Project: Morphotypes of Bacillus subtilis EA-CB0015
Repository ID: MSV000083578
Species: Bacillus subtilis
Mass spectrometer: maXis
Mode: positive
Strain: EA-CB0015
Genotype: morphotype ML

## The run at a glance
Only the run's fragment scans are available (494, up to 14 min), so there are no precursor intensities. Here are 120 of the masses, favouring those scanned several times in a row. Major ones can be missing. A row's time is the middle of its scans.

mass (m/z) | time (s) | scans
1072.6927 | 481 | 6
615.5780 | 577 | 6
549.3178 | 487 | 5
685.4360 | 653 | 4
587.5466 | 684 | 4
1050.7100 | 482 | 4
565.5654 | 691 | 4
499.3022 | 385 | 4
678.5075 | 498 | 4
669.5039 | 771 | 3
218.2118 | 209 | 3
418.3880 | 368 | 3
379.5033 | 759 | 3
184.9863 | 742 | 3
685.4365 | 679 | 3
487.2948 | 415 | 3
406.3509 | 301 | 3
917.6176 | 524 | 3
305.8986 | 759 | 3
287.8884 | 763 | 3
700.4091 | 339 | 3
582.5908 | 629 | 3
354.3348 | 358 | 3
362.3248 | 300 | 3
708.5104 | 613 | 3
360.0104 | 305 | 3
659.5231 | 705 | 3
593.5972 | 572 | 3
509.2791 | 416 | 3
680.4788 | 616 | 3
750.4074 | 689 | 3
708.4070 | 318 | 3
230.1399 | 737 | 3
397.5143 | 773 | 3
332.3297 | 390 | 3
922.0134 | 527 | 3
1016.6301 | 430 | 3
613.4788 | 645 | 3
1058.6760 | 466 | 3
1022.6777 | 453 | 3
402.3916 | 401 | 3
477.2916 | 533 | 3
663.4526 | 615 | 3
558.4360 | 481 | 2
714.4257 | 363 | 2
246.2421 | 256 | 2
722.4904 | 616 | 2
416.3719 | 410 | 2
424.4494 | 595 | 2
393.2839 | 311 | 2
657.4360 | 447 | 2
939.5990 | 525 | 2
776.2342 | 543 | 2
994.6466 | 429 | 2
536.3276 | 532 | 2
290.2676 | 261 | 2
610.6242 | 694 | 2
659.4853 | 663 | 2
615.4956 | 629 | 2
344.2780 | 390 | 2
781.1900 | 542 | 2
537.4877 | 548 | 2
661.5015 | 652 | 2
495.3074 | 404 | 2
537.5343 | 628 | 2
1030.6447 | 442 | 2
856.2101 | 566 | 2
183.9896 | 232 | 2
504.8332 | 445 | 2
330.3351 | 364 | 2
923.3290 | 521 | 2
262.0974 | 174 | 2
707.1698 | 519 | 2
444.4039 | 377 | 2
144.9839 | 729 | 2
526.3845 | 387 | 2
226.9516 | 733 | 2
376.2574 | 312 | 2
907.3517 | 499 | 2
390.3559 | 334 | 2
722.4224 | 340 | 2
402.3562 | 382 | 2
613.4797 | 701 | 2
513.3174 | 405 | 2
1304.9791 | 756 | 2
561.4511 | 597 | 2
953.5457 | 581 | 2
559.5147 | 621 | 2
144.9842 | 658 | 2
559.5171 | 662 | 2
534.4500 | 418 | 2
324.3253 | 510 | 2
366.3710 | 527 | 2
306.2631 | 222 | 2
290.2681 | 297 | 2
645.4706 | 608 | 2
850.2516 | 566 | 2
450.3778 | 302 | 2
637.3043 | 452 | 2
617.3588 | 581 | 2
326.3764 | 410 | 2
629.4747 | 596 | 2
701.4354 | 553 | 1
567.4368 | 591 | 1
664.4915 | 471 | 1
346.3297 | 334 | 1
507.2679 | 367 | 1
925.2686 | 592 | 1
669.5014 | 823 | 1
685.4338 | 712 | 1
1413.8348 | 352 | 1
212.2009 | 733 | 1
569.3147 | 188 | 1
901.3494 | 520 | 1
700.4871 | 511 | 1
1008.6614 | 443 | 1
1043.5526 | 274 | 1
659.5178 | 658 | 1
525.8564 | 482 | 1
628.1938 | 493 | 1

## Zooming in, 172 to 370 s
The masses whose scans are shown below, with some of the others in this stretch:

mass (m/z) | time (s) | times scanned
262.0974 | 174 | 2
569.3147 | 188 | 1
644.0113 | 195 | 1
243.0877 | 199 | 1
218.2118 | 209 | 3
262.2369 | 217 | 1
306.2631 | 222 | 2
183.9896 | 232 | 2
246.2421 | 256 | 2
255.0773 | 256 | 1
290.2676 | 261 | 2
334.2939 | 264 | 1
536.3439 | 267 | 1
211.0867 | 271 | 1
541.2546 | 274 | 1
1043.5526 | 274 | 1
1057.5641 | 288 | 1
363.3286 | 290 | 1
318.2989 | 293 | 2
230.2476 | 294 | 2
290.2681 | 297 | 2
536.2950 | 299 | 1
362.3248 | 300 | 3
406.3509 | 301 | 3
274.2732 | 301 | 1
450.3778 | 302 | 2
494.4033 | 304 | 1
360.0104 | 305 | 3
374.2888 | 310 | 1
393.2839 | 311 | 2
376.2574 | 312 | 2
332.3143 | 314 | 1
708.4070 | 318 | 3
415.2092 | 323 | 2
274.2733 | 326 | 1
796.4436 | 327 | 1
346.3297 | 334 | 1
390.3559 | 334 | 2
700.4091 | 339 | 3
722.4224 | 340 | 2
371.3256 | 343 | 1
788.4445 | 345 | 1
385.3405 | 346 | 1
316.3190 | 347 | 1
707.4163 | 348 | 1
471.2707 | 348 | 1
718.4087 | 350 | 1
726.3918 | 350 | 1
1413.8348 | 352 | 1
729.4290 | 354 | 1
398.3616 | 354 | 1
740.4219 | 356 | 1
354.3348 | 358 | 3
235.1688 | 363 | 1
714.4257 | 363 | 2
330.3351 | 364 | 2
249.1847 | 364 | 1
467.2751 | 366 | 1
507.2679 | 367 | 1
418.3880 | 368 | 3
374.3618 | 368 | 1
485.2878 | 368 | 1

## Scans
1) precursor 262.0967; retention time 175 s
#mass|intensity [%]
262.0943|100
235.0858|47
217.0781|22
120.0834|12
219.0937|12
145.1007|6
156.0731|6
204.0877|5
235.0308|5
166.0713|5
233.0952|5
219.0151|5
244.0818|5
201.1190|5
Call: Neutral losses: HCN to 235.0858. Formula candidates: C16H12N3O+, score 0.34. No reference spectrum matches.

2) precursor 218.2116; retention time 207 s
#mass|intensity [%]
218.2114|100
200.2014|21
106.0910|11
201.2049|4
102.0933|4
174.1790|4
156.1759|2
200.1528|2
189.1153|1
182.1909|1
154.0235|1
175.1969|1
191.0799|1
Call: Ion C12H28NO2+, likely [M+H]+ of C12H27NO2; structure open.

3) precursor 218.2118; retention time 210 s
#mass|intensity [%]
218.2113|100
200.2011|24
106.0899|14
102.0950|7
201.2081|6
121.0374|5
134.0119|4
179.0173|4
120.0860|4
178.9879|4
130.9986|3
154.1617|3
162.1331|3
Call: Ion formula C12H28NO2+; adduct and structure open. This scan alone may not settle the call.

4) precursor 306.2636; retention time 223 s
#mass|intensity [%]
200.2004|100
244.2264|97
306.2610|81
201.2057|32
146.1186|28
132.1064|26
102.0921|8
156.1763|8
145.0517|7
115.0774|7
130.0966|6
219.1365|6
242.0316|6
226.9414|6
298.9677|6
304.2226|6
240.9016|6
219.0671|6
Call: Low-mass fragments fit 156.1763 C10H22N+. No confident formula. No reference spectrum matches.

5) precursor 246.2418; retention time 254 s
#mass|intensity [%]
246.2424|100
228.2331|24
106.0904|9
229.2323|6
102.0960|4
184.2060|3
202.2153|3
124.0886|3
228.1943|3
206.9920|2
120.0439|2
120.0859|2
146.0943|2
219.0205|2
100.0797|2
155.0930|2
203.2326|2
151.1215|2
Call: Ion formula C14H32NO2+; adduct and structure open. This scan alone may not settle the call. (p = 0.93).
Candidates, with the chance of each: Myristic acid, CCCCCCCCCCCCCC(=O)O as [M+NH4]+, p=0.11; 3-(undecylamino)propane-1,2-diol, CCCCCCCCCCCNCC(O)CO as [M+H]+, p=0.03; other, p=0.86
Assigned peaks: 184.2060: C12H26N+ (C2H6O2 lost); 202.2153: C12H28NO+ (C2H4O lost); 228.2331: C14H30NO+ (H2O lost); 246.2424: C14H32NO2+ (precursor)

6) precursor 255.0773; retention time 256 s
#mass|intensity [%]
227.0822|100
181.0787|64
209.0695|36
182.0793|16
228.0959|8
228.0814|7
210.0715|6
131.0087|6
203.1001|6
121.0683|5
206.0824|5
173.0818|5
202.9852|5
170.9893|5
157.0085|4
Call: Neutral losses: CO to 227.0822, C2H2O3 to 181.0787. No confident formula. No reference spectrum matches.

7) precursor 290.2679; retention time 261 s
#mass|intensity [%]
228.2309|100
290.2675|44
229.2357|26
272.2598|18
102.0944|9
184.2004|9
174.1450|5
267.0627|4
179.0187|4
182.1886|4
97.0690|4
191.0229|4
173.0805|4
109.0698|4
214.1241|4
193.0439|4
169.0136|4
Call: Ion formula probably C16H36NO3+. This scan alone may not settle the call. (p = 0.71).
Assigned peaks: 228.2309: C14H30NO+ (C2H6O2 lost); 272.2598: C16H34NO2+ (H2O lost); 290.2675: C16H36NO3+ (precursor)

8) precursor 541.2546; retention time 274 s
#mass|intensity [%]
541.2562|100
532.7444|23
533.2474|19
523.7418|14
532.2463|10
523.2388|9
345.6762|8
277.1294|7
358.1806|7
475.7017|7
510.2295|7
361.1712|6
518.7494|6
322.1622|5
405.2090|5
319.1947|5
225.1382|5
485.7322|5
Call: No confident formula. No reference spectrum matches.

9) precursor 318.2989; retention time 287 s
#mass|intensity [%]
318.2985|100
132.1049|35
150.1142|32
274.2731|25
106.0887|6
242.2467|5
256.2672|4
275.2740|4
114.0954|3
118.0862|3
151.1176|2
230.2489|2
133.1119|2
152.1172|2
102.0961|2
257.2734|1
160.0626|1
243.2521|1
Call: Ion formula probably C18H40NO3+. May be an in-source fragment. (p = 0.67).
Assigned peaks: 118.0862: C5H12NO2+; 150.1142: C6H16NO3+; 230.2489: C14H32NO+ (C4H8O2 lost); 242.2467: C15H32NO+ (C3H8O2 lost); 274.2731: C16H36NO2+ (C2H4O lost); 318.2985: C18H40NO3+ (precursor)

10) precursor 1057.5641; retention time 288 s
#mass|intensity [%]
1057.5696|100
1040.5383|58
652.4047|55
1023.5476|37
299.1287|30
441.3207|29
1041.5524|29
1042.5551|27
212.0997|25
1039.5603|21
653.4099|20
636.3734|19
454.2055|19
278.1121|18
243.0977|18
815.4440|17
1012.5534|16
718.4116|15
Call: Ion formula probably C49H77N12O14+. (p = 0.58).
Candidates for C49H76N12O14 [M+H]+, with the chance of each: C-15 iturin A, CCC(C)CCCCCCCCC1CC(=O)NC(CC(N)=O)C(=O)NC(Cc2ccc(O)cc2)C(=O)NC(CC(N)=O)C(=O)NC(CCC(N)=O)C(=O)N2CCCC2C(=O)NC(CC(N)=O)C(=O)NC(CO)C(=O)N1, p=0.33; CCCCCCCCCCCCC1CC(=O)NC(CC(N)=O)C(=O)NC(Cc2ccc(O)cc2)C(=O)NC(CC(N)=O)C(=O)NC(CCC(N)=O)C(=O)N2CCCC2C(=O)NC(CC(N)=O)C(=O)NC(CO)C(=O)N1, p=0.11; other, p=0.56
Assigned peaks: 1012.5534: C48H74N11O13+ (CH3NO lost); 1039.5603: C49H75N12O13+ (H2O lost); 1040.5383: C49H74N11O14+ (NH3 lost); 1057.5696: C49H77N12O14+ (precursor)

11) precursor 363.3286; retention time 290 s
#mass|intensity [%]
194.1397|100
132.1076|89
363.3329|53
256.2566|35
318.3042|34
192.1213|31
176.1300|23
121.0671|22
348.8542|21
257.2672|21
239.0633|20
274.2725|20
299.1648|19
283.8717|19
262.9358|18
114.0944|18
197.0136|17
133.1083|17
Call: Ion formula probably C20H44NO4+. The selected precursor is its M+1 isotope peak.

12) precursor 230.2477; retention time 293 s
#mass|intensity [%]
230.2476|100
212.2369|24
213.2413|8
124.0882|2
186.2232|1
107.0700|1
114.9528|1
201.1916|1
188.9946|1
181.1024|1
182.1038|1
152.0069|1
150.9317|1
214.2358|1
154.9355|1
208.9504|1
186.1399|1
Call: Ion formula C14H32NO+; adduct and structure open. (p = 0.93).
Assigned peaks: 186.2232: C12H28N+ (C2H4O lost); 212.2369: C14H30N+ (H2O lost); 230.2476: C14H32NO+ (precursor)

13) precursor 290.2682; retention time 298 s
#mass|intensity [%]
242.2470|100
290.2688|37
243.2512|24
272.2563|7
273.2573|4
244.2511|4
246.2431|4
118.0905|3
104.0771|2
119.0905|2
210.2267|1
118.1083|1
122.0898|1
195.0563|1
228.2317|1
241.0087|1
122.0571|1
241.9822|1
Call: Ion formula probably C16H36NO3+. This scan alone may not settle the call. (p = 0.69).
Assigned peaks: 242.2470: C15H32NO+ (CH4O2 lost); 290.2688: C16H36NO3+ (precursor)

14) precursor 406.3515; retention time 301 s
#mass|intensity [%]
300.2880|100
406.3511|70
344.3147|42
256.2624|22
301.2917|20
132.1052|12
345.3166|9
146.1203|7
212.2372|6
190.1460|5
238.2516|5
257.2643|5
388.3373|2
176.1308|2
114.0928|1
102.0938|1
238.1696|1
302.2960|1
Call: [M+H]+ of C22H47NO5; a weak lead is CCCCCCCCCCCCN(CCOCCO)CCOCCOCCO or something close to it. (p = 0.66).
Assigned peaks: 190.1460: C9H20NO3+; 212.2372: C14H30N+; 256.2624: C16H34NO+; 300.2880: C18H38NO2+; 344.3147: C20H42NO3+ (C2H6O2 lost); 406.3511: C22H48NO5+ (precursor)

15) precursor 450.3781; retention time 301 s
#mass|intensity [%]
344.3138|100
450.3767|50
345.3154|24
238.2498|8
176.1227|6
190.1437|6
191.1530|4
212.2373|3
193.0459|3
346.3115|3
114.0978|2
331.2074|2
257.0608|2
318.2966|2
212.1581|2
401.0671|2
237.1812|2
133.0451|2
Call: Ion C24H52NO6+, likely [M+H]+ of C24H51NO6; structure open. This scan alone may not settle the call. (p = 0.80).
Candidates for C24H51NO6 [M+H]+, with the chance of each: CCCCCCCCCCCCN(CCOCCO)CCOCCOCCOCCO (in silico), p=0.12; CCCCCCCCCCCCN(CCOCCOCCO)CCOCCOCCO, p=0.05; other, p=0.83
Assigned peaks: 190.1437: C9H20NO3+; 344.3138: C20H42NO3+; 450.3767: C24H52NO6+ (precursor)

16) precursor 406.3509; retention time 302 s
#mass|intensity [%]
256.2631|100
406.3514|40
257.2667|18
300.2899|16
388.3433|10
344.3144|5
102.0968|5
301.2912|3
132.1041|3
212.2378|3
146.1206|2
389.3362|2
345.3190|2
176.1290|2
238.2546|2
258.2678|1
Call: Likely CCCCCCCCCCCCN(CCO)CCOCCOCCOCCO or a close isomer (C22H47NO5, [M+H]+). (p = 0.71).
Assigned peaks: 256.2631: C16H34NO+; 300.2899: C18H38NO2+; 344.3144: C20H42NO3+ (C2H6O2 lost); 388.3433: C22H46NO4+ (H2O lost); 406.3514: C22H48NO5+ (precursor)

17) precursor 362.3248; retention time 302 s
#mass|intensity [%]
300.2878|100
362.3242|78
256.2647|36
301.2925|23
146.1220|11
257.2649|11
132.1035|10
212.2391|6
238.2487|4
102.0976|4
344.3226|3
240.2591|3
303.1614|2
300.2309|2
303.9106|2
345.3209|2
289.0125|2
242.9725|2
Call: Ion formula probably C20H44NO4+. This scan alone may not settle the call.

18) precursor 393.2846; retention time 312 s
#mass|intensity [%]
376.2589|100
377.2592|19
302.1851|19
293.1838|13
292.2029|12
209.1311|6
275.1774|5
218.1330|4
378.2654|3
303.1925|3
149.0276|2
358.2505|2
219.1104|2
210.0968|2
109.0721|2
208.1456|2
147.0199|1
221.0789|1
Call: Tentatively CC(C)(C)C(=O)Nc1cc(NC(=O)C(C)(C)C)cc(NC(=O)C(C)(C)C)c1 (C21H33N3O3, [M+NH4]+). (p = 0.66). Class: Benzene and substituted derivatives.
Candidates for C21H33N3O3 [M+NH4]+, with the chance of each: CC(C)(C)C(=O)Nc1cc(NC(=O)C(C)(C)C)cc(NC(=O)C(C)(C)C)c1, p=0.66; N-[3,5-bis(2-methylbutanoylamino)phenyl]-2-methylbutanamide, CCC(C)C(=O)Nc1cc(NC(=O)C(C)CC)cc(NC(=O)C(C)CC)c1, p=0.05; other, p=0.29
Assigned peaks: 275.1774: C16H23N2O2+; 292.2029: C16H26N3O2+; 376.2589: C21H34N3O3+ (NH3 lost); 377.2592: C20H33N4O3+ (CH4 lost)

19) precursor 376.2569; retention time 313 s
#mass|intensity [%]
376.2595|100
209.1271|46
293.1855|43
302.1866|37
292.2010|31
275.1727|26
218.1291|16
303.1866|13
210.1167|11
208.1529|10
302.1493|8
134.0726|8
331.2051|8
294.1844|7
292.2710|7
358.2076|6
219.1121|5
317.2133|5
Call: Elutes with scan 18, and together they fit one molecule, C21H33N3O3, as [M+NH4]+ there and [M+H]+ here. Tentatively CC(C)(C)C(=O)Nc1cc(NC(=O)C(C)(C)C)cc(NC(=O)C(C)(C)C)c1 (C21H33N3O3, [M+H]+). This scan alone may not settle the call. (p = 0.65).
Candidates for C21H33N3O3 [M+H]+, with the chance of each: CC(C)(C)C(=O)Nc1cc(NC(=O)C(C)(C)C)cc(NC(=O)C(C)(C)C)c1, p=0.65; other, p=0.35
Assigned peaks: 134.0726: C7H8N3+; 209.1271: C11H17N2O2+; 218.1291: C12H16N3O+; 219.1121: C12H15N2O2+; 292.2010: C16H26N3O2+ (C5H8O lost); 293.1855: C16H25N2O3+ (C5H9N lost); 302.1866: C17H24N3O2+ (C4H10O lost); 317.2133: C20H29O3+ (CH5N3 lost); 331.2051: C19H27N2O3+ (C2H7N lost); 376.2595: C21H34N3O3+ (precursor)

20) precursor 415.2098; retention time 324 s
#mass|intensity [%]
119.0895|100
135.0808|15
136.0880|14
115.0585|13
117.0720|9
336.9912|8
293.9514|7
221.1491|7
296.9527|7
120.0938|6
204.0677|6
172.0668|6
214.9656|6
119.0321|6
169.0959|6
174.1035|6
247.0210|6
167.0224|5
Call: Ion formula probably C24H31O6+. Much of the strong signal is not assigned to this ion.

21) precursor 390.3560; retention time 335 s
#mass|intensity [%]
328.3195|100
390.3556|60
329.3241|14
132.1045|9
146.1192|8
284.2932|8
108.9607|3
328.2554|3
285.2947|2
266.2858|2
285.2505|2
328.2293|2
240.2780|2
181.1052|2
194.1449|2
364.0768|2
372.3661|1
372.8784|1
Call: Ion C22H48NO4+, likely [M+H]+ of C22H47NO4; structure open. This scan alone may not settle the call. (p = 0.81).
Candidates for C22H47NO4 [M+H]+, with the chance of each: CCCCCCCCCCCCCCN(CCOCCO)CCOCCO, p=0.43; other, p=0.57
Assigned peaks: 146.1192: C7H16NO2+; 284.2932: C18H38NO+; 328.3195: C20H42NO2+ (C2H6O2 lost); 390.3556: C22H48NO4+ (precursor)

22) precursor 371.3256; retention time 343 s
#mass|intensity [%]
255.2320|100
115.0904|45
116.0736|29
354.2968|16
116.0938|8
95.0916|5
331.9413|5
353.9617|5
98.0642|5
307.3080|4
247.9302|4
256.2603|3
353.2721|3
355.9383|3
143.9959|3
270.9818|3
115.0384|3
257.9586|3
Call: Ion formula C21H43N2O3+; adduct and structure open. (p = 0.94).
Assigned peaks: 255.2320: C16H31O2+

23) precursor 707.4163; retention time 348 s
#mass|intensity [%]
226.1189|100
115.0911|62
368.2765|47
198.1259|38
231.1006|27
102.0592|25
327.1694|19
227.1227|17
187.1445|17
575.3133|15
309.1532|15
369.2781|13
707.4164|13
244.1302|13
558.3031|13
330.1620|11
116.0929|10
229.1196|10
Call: Ion C41H52FN8O2+; neutral C41H51FN8O2, RDBE 20; structure open.
Assigned peaks: 115.0911: C7H12F+; 187.1445: C9H19N2O2+; 198.1259: C9H16N3O2+; 309.1532: C18H18FN4+; 707.4164: C41H52FN8O2+ (precursor)

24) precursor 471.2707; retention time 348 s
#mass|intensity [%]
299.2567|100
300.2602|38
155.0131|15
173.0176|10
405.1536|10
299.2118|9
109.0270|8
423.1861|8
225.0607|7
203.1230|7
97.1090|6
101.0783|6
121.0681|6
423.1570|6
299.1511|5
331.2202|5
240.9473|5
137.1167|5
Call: A weak lead: LPG 15:0, C21H43O9P, [M+H]+. (p = 0.58).
Assigned peaks: 299.2567: C18H35O3+

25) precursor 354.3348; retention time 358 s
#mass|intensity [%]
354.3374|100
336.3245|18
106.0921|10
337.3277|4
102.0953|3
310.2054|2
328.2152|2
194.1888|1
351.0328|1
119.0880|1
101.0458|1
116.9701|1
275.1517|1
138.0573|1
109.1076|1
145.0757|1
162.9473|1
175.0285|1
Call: Ion formula probably C22H44NO2+. This scan alone may not settle the call.

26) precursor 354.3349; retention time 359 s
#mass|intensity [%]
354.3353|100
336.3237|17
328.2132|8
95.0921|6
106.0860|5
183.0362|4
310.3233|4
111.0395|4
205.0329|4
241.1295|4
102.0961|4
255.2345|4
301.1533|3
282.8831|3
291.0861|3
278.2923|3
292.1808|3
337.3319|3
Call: Ion formula probably C22H44NO2+.

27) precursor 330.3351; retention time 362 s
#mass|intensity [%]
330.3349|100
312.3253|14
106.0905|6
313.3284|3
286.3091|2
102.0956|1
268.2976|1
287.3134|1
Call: Ion formula C20H44NO2+; adduct and structure open. (p = 1.00).
Assigned peaks: 286.3091: C18H40NO+ (C2H4O lost); 312.3253: C20H42NO+ (H2O lost); 330.3349: C20H44NO2+ (precursor)

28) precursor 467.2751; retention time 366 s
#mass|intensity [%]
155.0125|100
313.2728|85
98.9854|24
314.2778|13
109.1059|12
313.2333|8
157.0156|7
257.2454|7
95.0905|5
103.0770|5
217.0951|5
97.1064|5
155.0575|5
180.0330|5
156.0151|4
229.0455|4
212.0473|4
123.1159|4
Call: Ion formula C22H44O8P+; adduct and structure open. (p = 0.95).
Assigned peaks: 98.9854: H4O4P+; 103.0770: C5H11O2+; 313.2728: C19H37O3+

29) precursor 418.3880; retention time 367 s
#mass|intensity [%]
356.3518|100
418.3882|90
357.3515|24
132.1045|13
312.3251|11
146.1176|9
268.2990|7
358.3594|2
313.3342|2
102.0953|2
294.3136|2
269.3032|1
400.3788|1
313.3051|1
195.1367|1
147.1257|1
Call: [M+H]+ of C24H51NO4; a weak lead is CCCCCCCCCCCCCCCCN(CCOCCO)CCOCCO or something close to it. (p = 0.68).
Assigned peaks: 146.1176: C7H16NO2+; 268.2990: C18H38N+; 312.3251: C20H42NO+; 356.3518: C22H46NO2+ (C2H6O2 lost); 418.3882: C24H52NO4+ (precursor)

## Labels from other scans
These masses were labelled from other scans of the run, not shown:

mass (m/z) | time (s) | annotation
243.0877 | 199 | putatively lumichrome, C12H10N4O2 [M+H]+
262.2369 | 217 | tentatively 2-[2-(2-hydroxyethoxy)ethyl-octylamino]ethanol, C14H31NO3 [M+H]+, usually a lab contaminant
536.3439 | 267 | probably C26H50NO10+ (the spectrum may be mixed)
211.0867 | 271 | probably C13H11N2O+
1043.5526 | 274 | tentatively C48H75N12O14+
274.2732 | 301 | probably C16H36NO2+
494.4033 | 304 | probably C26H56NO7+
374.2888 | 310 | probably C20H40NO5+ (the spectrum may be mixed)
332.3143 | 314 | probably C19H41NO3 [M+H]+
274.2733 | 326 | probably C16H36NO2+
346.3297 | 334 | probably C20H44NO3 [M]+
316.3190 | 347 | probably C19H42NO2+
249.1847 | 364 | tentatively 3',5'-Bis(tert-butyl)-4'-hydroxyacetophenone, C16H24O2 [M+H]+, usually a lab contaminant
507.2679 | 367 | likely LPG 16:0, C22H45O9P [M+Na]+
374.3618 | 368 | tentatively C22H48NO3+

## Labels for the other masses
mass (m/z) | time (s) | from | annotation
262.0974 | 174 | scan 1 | unknown
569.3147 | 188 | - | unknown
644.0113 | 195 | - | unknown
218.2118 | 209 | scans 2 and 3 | probably C12H27NO2 [M+H]+
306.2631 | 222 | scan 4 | unknown
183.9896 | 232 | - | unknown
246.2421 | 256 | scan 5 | probably C14H32NO2+
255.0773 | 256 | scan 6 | unknown
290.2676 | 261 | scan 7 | tentatively C16H36NO3+
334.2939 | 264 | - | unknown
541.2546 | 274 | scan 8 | unknown
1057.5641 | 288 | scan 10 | tentatively C49H77N12O14+
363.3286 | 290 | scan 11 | perhaps an isotope peak of C20H44NO4+
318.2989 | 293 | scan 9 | tentatively C18H40NO3+
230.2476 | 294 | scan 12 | C14H32NO+
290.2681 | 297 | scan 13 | tentatively C16H36NO3+
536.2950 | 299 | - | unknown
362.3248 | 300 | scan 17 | tentatively C20H44NO4+
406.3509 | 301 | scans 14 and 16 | likely CCCCCCCCCCCCN(CCO)CCOCCOCCOCCO or an isomer, C22H47NO5 [M+H]+, usually a lab contaminant
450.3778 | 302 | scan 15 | probably C24H51NO6 [M+H]+
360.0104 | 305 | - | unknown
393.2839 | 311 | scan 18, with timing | probably [M+NH4]+ of the molecule that gives 376.2574 (C21H33N3O3), usually a lab contaminant
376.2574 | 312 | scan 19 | tentatively CC(C)(C)C(=O)Nc1cc(NC(=O)C(C)(C)C)cc(NC(=O)C(C)(C)C)c1, C21H33N3O3 [M+H]+, usually a lab contaminant
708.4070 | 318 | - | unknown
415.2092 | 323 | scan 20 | tentatively C24H31O6+ (the spectrum may be mixed)
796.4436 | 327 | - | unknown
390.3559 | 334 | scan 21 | probably C22H47NO4 [M+H]+
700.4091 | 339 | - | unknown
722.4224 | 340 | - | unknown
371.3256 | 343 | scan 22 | C21H43N2O3+
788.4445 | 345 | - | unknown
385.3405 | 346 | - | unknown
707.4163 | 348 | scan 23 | C41H52FN8O2+
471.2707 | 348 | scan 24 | tentatively LPG 15:0, C21H43O9P [M+H]+
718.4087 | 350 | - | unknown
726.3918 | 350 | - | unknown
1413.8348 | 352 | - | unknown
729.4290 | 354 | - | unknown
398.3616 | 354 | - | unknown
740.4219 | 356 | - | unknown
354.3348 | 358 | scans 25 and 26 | tentatively C22H44NO2+
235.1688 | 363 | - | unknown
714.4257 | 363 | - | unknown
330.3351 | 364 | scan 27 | C20H44NO2+
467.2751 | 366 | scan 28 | C22H44O8P+
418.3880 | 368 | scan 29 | tentatively CCCCCCCCCCCCCCCCN(CCOCCO)CCOCCO or an isomer, C24H51NO4 [M+H]+, usually a lab contaminant
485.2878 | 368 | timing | probably [M+H]+ of the molecule that gives 507.2679 (likely LPG 16:0)

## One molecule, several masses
- At 312 s, 2 masses probably come from one molecule, tentatively CC(C)(C)C(=O)Nc1cc(NC(=O)C(C)(C)C)cc(NC(=O)C(C)(C)C)c1 (C21H33N3O3), usually a lab contaminant: 376.2574 [M+H]+ and 393.2839 [M+NH4]+.
- At 367 s, 2 masses probably come from one molecule, likely LPG 16:0 (C22H45O9P): 507.2679 [M+Na]+ and 485.2878 [M+H]+.